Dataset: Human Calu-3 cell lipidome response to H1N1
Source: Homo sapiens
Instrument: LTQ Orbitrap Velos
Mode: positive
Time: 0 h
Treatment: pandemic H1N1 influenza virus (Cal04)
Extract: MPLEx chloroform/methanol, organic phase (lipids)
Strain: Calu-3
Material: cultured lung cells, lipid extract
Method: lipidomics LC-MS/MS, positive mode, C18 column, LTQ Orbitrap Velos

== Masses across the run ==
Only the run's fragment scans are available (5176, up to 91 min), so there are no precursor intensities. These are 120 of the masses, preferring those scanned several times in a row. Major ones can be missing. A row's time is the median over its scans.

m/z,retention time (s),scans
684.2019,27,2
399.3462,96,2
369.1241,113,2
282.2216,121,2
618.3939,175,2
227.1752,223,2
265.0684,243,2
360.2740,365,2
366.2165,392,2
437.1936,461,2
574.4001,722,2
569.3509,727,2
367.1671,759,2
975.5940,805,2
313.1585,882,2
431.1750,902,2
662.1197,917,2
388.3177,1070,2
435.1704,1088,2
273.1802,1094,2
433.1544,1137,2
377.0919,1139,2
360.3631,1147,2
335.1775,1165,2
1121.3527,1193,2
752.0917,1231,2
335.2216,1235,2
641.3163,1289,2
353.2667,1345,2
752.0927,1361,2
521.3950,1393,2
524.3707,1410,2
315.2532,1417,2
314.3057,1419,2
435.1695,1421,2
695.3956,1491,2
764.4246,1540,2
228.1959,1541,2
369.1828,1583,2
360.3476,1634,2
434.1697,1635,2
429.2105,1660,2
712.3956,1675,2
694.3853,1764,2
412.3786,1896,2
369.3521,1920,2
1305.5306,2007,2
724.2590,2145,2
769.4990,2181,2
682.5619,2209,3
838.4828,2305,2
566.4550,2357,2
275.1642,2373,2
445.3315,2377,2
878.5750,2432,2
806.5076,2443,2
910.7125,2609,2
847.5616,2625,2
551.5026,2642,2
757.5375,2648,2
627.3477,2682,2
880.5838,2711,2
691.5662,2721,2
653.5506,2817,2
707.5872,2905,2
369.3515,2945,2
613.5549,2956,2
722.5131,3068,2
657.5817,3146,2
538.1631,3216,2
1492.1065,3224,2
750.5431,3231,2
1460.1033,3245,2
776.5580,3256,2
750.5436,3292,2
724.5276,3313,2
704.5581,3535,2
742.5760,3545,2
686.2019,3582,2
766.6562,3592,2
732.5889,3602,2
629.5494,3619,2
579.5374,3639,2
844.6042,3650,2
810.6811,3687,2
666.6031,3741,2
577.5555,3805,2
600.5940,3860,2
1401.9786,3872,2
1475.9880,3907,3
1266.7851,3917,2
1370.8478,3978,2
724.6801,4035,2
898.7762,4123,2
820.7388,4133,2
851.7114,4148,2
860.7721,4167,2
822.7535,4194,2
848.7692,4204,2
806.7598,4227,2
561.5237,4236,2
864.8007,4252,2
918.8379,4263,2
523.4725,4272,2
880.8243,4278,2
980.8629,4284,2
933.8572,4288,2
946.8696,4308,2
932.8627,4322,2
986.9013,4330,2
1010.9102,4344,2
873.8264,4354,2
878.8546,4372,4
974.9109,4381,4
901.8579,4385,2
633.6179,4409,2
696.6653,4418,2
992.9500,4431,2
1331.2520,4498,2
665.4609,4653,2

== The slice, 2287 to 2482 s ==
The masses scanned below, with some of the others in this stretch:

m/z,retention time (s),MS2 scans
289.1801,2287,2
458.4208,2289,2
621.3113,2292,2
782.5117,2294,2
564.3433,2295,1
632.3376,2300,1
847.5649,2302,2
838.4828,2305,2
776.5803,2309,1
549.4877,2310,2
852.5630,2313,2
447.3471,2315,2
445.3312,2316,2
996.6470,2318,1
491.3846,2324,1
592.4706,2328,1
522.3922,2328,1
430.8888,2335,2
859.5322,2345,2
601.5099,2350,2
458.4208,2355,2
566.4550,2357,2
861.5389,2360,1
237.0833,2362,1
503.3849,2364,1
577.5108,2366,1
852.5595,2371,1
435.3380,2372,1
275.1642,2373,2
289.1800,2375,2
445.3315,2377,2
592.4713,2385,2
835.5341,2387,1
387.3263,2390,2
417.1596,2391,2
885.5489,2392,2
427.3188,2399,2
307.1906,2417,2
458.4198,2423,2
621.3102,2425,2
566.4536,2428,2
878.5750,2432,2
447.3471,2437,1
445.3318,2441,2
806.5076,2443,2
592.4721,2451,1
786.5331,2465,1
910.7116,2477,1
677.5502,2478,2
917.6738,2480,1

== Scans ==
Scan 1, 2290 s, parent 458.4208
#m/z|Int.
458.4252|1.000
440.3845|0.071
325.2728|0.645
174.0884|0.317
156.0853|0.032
Candidate ion formulas, none certain: C27H56NO4+ 0.12.

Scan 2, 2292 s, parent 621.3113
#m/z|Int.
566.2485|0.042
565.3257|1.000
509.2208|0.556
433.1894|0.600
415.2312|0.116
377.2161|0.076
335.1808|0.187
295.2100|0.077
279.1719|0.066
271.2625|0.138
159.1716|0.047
Ion C33H51O7P2+, likely [M+H]+ of C33H50O7P2; structure open. Class: Benzene and substituted derivatives. This scan alone may not settle the call.
Fragment ions: 509.2208 = C26H39O6P2+; 433.1894 = C20H35O6P2+; 335.1808 = C26H23+; 279.1719 = C13H28O4P+; 271.2625 = C17H35O2+
Possible structures for C33H50O7P2 [M+H]+ (probability): CC(C)(C)c1ccc(OP2OCC3(CO2)COP(=O)(Oc2ccc(C(C)(C)C)cc2C(C)(C)C)OC3)c(C(C)(C)C)c1 (0.29); CC(C)(C)c1ccc(OP2(=O)OCC3(CO2)COP(=O)(c2ccc(C(C)(C)C)cc2C(C)(C)C)OC3)c(C(C)(C)C)c1 (in silico) (0.03); other (0.68)

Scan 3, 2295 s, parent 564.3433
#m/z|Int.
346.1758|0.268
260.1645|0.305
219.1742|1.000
Candidate ion formulas, none certain: C33H46N3O5+ 0.48.

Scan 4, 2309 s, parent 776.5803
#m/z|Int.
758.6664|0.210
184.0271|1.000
Ion formula probably C42H83NO9P+. This scan alone may not settle the call.

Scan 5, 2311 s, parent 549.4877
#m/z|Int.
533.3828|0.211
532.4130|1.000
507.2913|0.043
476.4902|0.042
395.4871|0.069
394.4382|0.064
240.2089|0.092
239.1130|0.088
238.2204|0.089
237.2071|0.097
Composition C35H65O4+; not identified further. This scan alone may not settle the call. Much of the strong signal is not assigned to this ion.

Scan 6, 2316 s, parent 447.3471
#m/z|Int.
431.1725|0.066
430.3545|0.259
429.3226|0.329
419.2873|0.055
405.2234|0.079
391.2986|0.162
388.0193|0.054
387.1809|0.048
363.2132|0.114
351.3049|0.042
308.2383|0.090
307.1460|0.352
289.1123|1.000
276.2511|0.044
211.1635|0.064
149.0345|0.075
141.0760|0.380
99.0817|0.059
Ion formula probably C28H47O4+. Much of the strong signal is not assigned to this ion.

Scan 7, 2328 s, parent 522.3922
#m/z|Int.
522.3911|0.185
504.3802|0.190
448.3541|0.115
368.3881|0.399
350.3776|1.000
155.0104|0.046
Tentatively the lipid LPE O-22:1 (C27H56NO6P, [M+H]+).
Fragment ions: 522.3911 = C27H57NO6P+ precursor; 504.3802 = C27H55NO5P+ (loss of H2O); 448.3541 = C24H51NO4P+ (loss of C3H6O2); 368.3881 = C24H50NO+; 350.3776 = C24H48N+; 155.0104 = C3H8O5P+

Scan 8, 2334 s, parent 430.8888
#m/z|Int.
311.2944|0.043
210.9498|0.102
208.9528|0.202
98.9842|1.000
Likely inorganic or metal-containing ion.

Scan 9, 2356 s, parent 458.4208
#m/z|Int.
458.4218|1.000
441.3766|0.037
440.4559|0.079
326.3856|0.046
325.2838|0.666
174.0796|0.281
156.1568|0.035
Composition C27H56NO4+; not identified further. This scan alone may not settle the call.

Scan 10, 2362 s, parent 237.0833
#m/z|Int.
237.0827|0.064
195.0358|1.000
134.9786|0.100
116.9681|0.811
Likely inorganic or metal-containing ion.

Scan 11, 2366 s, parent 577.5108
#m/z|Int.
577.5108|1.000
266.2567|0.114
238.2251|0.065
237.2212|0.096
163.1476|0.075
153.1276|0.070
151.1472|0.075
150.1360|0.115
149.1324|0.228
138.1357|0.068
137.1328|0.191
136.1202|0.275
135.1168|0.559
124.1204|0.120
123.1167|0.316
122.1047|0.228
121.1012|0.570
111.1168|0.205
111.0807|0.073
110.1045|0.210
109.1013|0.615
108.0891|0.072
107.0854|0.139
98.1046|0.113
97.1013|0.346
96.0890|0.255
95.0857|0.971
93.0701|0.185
Low-mass fragments fit 163.1476 C12H19+, 153.1276 C10H17O+, 149.1324 C11H17+, 137.1328 C10H17+, 135.1168 C10H15+, 123.1167 C9H15+, 121.1012 C9H13+, 111.1168 C8H15+, 111.0807 C7H11O+, 109.1013 C8H13+, 107.0854 C8H11+, 97.1013 C7H13+, 95.0857 C7H11+, 93.0701 C7H9+.

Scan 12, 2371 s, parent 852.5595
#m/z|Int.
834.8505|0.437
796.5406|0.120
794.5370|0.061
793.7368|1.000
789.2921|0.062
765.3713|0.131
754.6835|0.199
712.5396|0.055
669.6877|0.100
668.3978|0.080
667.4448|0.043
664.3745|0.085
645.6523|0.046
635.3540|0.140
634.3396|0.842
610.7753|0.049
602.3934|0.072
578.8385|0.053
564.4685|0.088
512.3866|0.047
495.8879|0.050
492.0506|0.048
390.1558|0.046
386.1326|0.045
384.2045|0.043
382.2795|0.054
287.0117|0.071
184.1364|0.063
Ion formula probably C43H83NO13P+.

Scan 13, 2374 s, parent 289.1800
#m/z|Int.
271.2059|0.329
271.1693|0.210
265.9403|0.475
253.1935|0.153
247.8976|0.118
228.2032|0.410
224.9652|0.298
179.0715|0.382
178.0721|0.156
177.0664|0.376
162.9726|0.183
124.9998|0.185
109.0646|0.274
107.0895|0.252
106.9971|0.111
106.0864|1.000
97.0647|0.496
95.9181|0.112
Mass differences fit H2O to 271.1693. Low-mass fragments fit 109.0646 C7H9O+, 97.0647 C6H9O+.

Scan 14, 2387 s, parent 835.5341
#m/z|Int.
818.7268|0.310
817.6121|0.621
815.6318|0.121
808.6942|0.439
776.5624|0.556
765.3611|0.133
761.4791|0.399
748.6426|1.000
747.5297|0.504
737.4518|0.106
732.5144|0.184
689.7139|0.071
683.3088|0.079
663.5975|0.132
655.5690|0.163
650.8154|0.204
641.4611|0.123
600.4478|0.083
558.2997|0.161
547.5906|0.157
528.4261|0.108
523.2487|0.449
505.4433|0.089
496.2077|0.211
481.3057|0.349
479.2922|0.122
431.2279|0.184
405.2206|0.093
Ion formula probably C48H76NaO10+.

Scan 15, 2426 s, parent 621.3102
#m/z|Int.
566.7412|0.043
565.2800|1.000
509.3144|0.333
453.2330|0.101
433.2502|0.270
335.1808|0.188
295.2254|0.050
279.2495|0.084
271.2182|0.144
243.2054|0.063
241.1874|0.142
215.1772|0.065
Composition C33H51O7P2+; not identified further. This scan alone may not settle the call.

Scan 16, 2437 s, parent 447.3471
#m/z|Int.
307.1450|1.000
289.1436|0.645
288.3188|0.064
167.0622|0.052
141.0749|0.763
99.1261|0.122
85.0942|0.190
Ion formula probably C28H47O4+. Much of the strong signal is not assigned to this ion.

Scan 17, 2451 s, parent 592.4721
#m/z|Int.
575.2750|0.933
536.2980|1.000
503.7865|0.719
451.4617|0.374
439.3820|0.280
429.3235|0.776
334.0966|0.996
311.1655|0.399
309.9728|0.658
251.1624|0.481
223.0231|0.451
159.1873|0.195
Ion formula probably C32H67NO6P+. This scan alone may not settle the call.

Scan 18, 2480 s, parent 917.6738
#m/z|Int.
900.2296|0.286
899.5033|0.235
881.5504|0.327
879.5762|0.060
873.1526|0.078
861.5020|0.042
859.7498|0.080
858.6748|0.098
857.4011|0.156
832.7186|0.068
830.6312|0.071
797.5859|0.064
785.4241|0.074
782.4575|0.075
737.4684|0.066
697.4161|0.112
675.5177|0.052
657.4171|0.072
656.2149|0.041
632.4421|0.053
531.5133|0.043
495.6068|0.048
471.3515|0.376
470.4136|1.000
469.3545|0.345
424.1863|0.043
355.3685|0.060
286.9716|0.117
Ion formula probably C53H94N2O8P+.
Fragment ions: 858.6748 = C52H93NO6P+ (loss of CHNO2); 797.5859 = C49H82O6P+; 632.4421 = C37H63NO5P+; 531.5133 = C36H67O2+; 469.3545 = C26H50N2O3P+; 355.3685 = C22H47N2O+

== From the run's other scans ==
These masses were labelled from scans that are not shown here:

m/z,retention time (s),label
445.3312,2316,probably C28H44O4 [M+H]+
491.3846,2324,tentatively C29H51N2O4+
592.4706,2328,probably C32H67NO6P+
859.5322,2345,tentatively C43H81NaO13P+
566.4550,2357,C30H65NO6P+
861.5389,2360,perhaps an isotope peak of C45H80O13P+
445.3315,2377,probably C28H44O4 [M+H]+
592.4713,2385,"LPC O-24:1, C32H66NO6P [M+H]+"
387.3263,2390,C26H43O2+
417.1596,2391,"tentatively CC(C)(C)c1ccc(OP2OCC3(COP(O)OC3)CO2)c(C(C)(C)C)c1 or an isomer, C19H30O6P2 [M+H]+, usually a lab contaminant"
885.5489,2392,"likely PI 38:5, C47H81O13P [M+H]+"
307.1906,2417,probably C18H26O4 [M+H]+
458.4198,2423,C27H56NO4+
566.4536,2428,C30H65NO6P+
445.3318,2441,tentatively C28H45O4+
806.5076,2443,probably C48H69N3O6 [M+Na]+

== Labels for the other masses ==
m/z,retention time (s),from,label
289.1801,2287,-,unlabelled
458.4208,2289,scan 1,unlabelled
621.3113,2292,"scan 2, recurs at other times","probably C33H50O7P2 [M+H]+ (perhaps background, or a peak's tail)"
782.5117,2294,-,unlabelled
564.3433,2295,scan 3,unlabelled
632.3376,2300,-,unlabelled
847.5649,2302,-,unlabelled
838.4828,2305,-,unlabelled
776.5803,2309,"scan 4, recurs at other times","tentatively C42H83NO9P+ (perhaps background, or a peak's tail)"
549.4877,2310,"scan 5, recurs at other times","probably C35H65O4+ (the spectrum may be mixed) (perhaps background, or a peak's tail)"
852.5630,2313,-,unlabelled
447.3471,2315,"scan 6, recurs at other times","tentatively C28H47O4+ (the spectrum may be mixed) (perhaps background, or a peak's tail)"
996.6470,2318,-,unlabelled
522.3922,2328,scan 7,"tentatively LPE O-22:1, C27H56NO6P [M+H]+"
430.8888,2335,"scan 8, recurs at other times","probably an inorganic or metal-containing ion (perhaps background, or a peak's tail)"
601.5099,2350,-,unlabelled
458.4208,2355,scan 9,probably C27H56NO4+
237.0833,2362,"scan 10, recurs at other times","probably an inorganic or metal-containing ion (perhaps background, or a peak's tail)"
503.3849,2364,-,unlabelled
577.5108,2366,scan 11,unlabelled
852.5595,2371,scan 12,tentatively C43H83NO13P+
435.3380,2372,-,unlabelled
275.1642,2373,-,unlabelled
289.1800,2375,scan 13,unlabelled
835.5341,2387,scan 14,tentatively C48H76NaO10+
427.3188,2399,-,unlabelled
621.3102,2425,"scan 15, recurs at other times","probably C33H51O7P2+ (perhaps background, or a peak's tail)"
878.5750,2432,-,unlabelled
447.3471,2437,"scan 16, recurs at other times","tentatively C28H47O4+ (the spectrum may be mixed) (perhaps background, or a peak's tail)"
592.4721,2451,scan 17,tentatively C32H67NO6P+
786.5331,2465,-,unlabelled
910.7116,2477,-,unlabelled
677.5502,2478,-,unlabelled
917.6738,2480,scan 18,tentatively C53H94N2O8P+